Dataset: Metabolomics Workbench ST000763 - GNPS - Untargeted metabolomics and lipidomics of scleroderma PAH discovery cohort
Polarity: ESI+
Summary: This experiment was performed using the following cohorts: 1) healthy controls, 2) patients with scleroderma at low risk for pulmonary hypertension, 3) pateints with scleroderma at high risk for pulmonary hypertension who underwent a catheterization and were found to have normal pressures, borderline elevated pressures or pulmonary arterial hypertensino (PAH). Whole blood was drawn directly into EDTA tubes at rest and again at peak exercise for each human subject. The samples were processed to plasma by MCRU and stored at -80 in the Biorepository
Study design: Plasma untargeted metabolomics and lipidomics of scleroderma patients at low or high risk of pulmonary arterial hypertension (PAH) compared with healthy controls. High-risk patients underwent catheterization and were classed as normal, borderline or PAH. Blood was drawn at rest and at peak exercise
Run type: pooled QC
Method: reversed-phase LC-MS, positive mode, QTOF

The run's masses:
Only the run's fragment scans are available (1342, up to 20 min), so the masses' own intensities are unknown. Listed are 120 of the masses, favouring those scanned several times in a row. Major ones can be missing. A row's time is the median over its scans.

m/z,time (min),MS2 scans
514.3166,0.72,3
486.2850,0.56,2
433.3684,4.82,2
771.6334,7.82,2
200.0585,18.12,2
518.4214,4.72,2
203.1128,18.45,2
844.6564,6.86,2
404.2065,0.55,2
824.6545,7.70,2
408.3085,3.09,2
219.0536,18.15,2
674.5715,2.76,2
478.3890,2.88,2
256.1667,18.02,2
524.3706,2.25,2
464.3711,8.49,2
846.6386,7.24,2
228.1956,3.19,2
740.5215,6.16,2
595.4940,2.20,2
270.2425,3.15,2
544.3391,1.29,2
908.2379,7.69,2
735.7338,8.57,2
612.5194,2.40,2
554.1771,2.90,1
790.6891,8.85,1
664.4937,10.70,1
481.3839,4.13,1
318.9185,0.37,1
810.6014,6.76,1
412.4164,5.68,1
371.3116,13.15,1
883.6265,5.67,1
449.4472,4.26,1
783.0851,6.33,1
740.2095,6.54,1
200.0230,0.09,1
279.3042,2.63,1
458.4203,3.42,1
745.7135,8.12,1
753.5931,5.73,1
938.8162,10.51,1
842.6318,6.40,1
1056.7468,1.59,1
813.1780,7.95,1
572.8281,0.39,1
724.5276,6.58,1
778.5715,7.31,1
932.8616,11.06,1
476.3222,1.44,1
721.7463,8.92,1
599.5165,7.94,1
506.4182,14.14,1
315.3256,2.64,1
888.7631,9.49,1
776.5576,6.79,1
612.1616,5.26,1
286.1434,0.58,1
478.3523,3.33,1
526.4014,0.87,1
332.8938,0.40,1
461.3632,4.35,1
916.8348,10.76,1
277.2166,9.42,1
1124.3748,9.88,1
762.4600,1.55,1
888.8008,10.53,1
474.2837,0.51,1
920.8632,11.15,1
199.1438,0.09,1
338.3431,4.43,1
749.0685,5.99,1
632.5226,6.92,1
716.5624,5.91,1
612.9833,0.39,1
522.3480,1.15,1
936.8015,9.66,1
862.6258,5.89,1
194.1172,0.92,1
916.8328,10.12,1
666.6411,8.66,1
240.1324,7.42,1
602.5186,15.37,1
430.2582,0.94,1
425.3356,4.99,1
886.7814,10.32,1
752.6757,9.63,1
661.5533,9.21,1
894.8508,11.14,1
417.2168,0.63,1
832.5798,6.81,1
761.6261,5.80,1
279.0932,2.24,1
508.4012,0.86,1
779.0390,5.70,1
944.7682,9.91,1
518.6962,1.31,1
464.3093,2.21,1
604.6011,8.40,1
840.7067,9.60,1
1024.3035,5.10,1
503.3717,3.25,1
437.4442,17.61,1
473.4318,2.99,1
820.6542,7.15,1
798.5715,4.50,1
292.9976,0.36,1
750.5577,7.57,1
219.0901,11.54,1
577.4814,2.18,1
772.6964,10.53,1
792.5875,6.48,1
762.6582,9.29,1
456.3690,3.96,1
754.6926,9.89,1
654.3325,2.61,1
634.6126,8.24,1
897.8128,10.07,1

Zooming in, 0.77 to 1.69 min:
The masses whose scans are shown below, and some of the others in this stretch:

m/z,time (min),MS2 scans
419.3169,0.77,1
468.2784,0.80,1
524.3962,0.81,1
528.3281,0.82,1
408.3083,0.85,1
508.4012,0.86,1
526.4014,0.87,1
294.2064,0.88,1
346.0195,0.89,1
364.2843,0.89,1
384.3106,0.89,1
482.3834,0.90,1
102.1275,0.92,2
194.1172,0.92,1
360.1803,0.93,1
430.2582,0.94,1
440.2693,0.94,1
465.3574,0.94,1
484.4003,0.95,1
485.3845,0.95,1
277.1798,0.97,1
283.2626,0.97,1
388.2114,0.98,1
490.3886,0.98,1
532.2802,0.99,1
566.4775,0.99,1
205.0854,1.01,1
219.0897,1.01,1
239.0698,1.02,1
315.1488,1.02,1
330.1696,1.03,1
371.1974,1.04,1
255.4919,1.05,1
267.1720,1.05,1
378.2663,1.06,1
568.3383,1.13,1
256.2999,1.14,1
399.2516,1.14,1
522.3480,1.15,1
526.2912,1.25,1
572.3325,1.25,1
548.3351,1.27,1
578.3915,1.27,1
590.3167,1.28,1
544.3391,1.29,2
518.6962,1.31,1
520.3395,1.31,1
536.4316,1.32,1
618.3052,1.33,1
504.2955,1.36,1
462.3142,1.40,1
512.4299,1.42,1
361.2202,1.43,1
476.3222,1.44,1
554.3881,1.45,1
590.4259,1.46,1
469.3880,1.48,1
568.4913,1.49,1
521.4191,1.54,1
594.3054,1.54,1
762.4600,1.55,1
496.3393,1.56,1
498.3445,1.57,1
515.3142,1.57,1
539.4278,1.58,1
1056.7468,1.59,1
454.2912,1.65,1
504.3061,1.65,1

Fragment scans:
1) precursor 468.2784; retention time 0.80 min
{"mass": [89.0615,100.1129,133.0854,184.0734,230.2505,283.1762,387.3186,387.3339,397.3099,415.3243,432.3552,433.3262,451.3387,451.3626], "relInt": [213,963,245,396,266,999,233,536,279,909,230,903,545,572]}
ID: Low-mass fragments fit 100.1129 C6H14N+. Formula: undetermined. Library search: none.

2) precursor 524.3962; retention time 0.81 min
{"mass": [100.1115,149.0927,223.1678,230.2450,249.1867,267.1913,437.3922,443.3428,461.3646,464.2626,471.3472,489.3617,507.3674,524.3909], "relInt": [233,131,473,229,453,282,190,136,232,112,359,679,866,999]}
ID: Neutral losses: H2O + NH3 to 489.3617. Low-mass fragments fit 100.1115 C6H14N+. Formula: undetermined. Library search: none.

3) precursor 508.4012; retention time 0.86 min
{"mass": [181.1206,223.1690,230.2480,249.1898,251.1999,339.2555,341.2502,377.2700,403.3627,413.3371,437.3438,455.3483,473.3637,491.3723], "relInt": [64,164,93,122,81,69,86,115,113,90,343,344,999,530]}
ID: C30H54NO5+; most likely C30H50O5 as [M+NH4]+. No structure assigned.

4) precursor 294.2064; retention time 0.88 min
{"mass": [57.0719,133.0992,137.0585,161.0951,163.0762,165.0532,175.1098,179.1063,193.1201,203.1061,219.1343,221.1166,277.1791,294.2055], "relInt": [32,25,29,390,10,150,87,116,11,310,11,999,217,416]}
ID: Fragment formulas: 277.1791 C17H25O3+, 221.1166 C13H17O3+, 161.0951 C11H13O+. Composition C17H28NO3+; not identified further.

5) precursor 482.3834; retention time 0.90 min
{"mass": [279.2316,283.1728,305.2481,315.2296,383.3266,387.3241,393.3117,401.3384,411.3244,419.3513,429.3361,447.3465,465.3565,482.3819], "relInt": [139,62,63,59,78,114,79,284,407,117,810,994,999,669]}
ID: Peaks explained: 465.3565 C28H49O5+, 447.3465 C28H47O4+, 429.3361 C28H45O3+, 419.3513 C27H47O3+, 411.3244 C28H43O2+. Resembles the [M+NH4]+ spectrum of cholestan-6-oxo-3,5-diol (LMST01010126) (CC(C)CCCC(C)C1CCC2C3CC(=O)C4(O)CC(O)CCC4(C)C3CCC12C, m/z 436.3785); the precursor differs by +CH2O2. So [M+NH4]+ of C28H48O5. The link is tentative.

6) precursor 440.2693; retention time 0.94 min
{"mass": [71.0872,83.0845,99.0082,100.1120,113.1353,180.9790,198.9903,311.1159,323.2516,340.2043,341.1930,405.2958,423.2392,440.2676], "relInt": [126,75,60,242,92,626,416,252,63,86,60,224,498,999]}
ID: Composition C20H42NO7S+; not identified further.

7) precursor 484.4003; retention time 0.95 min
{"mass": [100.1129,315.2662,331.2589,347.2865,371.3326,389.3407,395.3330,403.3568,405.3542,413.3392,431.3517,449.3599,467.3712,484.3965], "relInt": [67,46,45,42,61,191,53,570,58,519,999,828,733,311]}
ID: Fragment formulas: 449.3599 C28H49O4+, 431.3517 C28H47O3+. Best ion formula, uncertain: C28H54NO5+.

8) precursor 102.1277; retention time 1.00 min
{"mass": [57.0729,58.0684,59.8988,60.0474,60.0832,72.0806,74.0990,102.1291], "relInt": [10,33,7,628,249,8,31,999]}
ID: Best ion formula, uncertain: C6H16N+.

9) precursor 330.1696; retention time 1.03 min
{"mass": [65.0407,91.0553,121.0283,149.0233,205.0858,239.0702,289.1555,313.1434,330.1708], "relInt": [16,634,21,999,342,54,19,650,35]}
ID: Fragment formulas: 313.1434 C19H21O4+, 205.0858 C12H13O3+, 149.0233 C8H5O3+. Benzyl butyl phthalate, CCCCOC(=O)c1ccccc1C(=O)OCc1ccccc1 or a close isomer (C19H20O4, [M+NH4]+).

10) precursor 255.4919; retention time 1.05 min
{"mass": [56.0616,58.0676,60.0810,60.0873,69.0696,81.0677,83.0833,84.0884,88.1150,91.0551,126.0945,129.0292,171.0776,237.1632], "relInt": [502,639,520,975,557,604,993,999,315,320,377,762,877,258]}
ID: Formula: undetermined. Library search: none.

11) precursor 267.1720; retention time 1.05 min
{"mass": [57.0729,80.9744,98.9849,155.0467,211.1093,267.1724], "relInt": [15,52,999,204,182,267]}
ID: C12H27O4P, seen as [M+H]+; assigned to Tributyl phosphate, CCCCOP(=O)(OCCCC)OCCCC. Likely class: Organic phosphoric acids and derivatives.
Structure candidates for C12H27O4P [M+H]+, most likely first: Tributyl phosphate, CCCCOP(=O)(OCCCC)OCCCC (92%); none of these (8%)

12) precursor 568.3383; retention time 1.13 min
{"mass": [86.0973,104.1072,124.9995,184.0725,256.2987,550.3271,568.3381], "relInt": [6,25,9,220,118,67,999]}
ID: Assigned ions: 550.3271 C30H49NO6P+, 256.2987 C17H38N+, 184.0725 C5H15NO4P+, 104.1072 C5H14NO+. Fragments are those of a lysophosphatidylcholine. Mass fits LPC 22:6, C30H50NO7P, as [M+H]+.

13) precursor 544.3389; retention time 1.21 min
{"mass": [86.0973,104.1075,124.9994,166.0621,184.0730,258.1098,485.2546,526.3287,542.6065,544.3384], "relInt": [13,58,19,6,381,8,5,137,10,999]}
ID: Fragment formulas: 526.3287 C28H49NO6P+, 184.0730 C5H15NO4P+. Level 3: LPC 20:4 | C28H50NO7P | [M+H]+.

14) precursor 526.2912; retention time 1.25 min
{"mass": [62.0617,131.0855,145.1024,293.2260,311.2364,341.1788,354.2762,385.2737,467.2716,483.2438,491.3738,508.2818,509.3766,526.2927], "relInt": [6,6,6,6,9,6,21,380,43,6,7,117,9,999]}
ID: Lipid: LPE 22:6 (C27H44NO7P, [M+H]+).

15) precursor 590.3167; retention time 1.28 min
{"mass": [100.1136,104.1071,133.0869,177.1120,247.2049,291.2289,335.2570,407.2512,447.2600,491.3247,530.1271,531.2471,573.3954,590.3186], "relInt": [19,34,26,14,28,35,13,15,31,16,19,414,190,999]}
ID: Likely the lipid LPC 22:6 (C30H50NO7P, [M+Na]+).

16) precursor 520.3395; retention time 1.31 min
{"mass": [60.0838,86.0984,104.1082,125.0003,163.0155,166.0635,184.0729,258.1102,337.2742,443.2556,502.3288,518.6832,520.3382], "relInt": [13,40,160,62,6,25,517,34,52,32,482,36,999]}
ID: LPC 18:2, C26H50NO7P, [M+H]+; lysophosphatidylcholine by its class-specific fragments.

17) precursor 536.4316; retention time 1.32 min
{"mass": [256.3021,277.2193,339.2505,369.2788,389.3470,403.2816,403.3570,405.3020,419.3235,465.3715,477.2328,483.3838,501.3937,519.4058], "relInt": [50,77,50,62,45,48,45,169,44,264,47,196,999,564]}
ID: Neutral losses: NH3 to 519.4058, H2O + NH3 to 501.3937. Assigned ions: 519.4058 C32H55O5+, 501.3937 C32H53O4+, 483.3838 C32H51O3+, 465.3715 C32H49O2+. C32H58NO5+; most likely C32H54O5 as [M+NH4]+. No structure assigned.

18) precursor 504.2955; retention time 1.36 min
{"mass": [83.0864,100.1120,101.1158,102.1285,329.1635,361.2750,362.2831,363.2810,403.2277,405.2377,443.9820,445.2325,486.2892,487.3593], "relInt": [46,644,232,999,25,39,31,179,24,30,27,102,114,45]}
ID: Low-mass fragments fit 102.1285 C6H16N+, 100.1120 C6H14N+. Formula: undetermined. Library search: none.

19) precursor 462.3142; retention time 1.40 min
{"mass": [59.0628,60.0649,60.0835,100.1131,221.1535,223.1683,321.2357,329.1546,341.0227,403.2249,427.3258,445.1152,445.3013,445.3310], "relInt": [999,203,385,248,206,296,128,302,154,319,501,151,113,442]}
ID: Low-mass fragments fit 100.1131 C6H14N+. Formula: undetermined. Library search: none.

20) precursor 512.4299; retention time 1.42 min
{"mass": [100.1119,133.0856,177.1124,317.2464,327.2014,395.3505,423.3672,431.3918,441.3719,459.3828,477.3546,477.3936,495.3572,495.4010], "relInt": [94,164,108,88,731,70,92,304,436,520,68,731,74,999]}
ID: Neutral losses: H2O + NH3 to 477.3936. Low-mass fragments fit 100.1119 C6H14N+. Formula: undetermined. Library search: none.

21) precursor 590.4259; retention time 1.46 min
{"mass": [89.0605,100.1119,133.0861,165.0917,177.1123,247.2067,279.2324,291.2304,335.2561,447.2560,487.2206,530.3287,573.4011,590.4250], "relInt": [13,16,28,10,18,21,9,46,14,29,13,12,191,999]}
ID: Neutral losses: NH3 to 573.4011. [M+NH4]+ of C31H56O9; a weak lead is CCCCCCCCCc1ccc(OCCOCCOCCOCCOCCOCCOCCOCCO)cc1 or something close to it. Likely class: Phenol ethers.
Structure candidates for C31H56O9 [M+NH4]+, most likely first: CCCCCCCCCc1ccc(OCCOCCOCCOCCOCCOCCOCCOCCO)cc1 (43%); CCCCCCC(C)(C)c1ccc(OCCOCCOCCOCCOCCOCCOCCOCCO)cc1 (11%); CCCCC(CCCC)c1ccc(OCCOCCOCCOCCOCCOCCOCCOCCO)cc1 (4%); CCC(C)CCC(CC)c1ccc(OCCOCCOCCOCCOCCOCCOCCOCCO)cc1 (4%); none of these (38%)

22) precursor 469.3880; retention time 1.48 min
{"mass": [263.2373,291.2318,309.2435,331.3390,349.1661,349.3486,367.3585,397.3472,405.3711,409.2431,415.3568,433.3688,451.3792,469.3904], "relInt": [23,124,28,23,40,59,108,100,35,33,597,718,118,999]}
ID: Peaks explained: 451.3792 C28H51O4+, 433.3688 C28H49O3+, 415.3568 C28H47O2+, 397.3472 C28H45O+, 367.3585 C24H47O2+, 349.3486 C24H45O+. C28H53O5+; most likely C28H52O5 as [M+H]+. No structure assigned.

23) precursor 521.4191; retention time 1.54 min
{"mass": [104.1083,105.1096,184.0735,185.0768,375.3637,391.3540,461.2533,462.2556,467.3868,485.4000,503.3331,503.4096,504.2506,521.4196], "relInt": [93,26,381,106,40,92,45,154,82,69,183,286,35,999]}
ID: Neutral losses: H2O to 503.4096, 2 H2O to 485.4000, 3 H2O to 467.3868, C6H10O4 to 375.3637. Formula: undetermined. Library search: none.

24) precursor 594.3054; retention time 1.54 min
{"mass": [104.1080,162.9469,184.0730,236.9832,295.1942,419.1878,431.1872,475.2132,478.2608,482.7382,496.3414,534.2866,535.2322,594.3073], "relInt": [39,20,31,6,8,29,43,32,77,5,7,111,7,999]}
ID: Neutral losses: C2H4O2 to 534.2866. Low-mass fragments fit 104.1080 C5H14NO+. Candidate ion formulas, none certain: C29H49NNaO8S+ 0.30. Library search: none.

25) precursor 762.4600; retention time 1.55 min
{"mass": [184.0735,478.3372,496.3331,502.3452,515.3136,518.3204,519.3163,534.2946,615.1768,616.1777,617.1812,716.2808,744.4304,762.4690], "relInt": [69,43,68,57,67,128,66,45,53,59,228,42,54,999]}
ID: Formula: undetermined. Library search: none.

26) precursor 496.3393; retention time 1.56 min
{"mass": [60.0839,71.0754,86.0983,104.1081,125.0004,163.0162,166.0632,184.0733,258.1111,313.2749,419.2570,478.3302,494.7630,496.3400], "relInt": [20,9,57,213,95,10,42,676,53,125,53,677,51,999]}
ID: LPC 16:0, C24H50NO7P, [M+H]+; lysophosphatidylcholine by its class-specific fragments. Branching and the place of the chain on the backbone are not determined.

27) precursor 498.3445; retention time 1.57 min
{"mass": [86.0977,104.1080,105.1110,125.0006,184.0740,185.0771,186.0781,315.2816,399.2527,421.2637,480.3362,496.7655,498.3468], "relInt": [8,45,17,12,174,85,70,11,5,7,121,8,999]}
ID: Neutral losses: H2O to 480.3362. Low-mass fragments fit 104.1080 C5H14NO+. Formula: undetermined. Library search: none.

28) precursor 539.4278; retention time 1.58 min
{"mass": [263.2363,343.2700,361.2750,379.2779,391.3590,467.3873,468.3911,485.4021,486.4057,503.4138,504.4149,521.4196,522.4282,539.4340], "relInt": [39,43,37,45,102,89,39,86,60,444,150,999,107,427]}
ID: Neutral losses: H2O to 521.4196. C32H59O6+; most likely C32H58O6 as [M+H]+. No structure assigned.
Structure candidates for C32H58O6 [M+H]+, most likely first: 13,20-dioxodotriacontanedioic acid, O=C(O)CCCCCCCCCCCC(=O)CCCCCCC(=O)CCCCCCCCCCCC(=O)O (11%); none of these (89%)

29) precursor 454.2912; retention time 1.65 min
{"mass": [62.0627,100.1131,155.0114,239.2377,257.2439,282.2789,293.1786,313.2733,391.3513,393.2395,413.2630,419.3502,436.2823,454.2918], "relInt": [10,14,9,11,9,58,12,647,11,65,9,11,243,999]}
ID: LPE 16:0, C21H44NO7P, [M+H]+; lysophosphatidylethanolamine by its class-specific fragments.

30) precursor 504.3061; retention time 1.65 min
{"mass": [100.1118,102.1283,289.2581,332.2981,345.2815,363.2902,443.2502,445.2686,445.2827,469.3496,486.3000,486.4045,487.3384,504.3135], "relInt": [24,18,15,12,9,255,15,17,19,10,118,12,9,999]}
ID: Lipid: LPE 20:3 (C25H46NO7P, [M+H]+).

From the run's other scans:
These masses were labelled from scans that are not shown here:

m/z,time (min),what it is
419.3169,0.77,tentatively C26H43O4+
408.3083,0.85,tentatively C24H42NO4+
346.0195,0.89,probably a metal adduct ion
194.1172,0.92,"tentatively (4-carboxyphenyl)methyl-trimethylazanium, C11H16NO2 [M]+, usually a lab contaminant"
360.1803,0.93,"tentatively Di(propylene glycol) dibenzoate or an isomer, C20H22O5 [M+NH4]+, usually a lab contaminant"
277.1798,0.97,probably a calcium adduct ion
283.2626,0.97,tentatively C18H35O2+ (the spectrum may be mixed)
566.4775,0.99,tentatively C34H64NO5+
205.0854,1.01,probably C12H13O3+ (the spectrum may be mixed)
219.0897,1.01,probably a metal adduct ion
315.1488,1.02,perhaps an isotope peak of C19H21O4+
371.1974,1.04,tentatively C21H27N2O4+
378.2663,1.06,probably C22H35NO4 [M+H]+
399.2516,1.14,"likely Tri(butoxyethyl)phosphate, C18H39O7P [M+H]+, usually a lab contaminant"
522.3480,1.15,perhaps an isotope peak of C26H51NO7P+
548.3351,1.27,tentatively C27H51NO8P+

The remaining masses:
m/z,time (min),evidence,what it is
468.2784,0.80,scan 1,unknown
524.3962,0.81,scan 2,unknown
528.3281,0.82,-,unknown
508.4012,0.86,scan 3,probably C30H50O5 [M+NH4]+
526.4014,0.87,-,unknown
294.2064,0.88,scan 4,C17H28NO3+
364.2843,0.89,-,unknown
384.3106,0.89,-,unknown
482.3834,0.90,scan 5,probably C28H48O5 [M+NH4]+
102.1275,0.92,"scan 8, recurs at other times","tentatively C6H16N+ (perhaps background, or a peak's tail)"
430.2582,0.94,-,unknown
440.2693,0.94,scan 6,C20H42NO7S+
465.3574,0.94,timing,probably [M+H]+ of the molecule that gives 482.3834 (C28H48O5)
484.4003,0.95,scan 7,tentatively C28H54NO5+
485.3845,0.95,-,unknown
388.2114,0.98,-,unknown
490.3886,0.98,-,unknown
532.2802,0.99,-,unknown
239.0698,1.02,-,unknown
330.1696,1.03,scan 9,"Benzyl butyl phthalate or an isomer, C19H20O4 [M+NH4]+, usually a lab contaminant"
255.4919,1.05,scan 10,unknown
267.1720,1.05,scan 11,"Tributyl phosphate, C12H27O4P [M+H]+, usually a lab contaminant"
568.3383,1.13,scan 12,"LPC 22:6, C30H50NO7P [M+H]+"
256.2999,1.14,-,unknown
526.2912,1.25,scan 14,"LPE 22:6, C27H44NO7P [M+H]+"
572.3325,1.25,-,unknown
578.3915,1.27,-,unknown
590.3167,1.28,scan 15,"likely LPC 22:6, C30H50NO7P [M+Na]+"
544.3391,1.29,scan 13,"LPC 20:4, C28H50NO7P [M+H]+"
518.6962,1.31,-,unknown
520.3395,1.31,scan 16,"LPC 18:2, C26H50NO7P [M+H]+"
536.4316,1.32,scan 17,probably C32H54O5 [M+NH4]+
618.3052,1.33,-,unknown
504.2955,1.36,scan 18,unknown
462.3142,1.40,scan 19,unknown
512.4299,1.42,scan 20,unknown
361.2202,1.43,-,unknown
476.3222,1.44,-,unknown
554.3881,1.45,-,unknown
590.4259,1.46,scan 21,"tentatively CCCCCCCCCc1ccc(OCCOCCOCCOCCOCCOCCOCCOCCO)cc1 or an isomer, C31H56O9 [M+NH4]+, usually a lab contaminant"
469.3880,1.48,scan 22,probably C28H52O5 [M+H]+
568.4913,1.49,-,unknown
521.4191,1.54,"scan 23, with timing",probably [M+H-H2O]+ of the molecule that gives 539.4278 (C32H58O6)
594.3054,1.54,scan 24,unknown
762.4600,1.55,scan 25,unknown
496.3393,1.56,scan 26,"LPC 16:0, C24H50NO7P [M+H]+"
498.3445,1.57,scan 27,unknown
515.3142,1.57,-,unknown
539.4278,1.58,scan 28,probably C32H58O6 [M+H]+
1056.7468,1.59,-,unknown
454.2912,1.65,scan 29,"LPE 16:0, C21H44NO7P [M+H]+"
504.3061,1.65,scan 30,"LPE 20:3, C25H46NO7P [M+H]+"

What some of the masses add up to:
- At 0.90 min, 2 masses probably come from one molecule, C28H48O5: 482.3834 [M+NH4]+ and 465.3574 [M+H]+.
- At 1.58 min, 2 masses probably come from one molecule, C32H58O6: 539.4278 [M+H]+ and 521.4191 [M+H-H2O]+.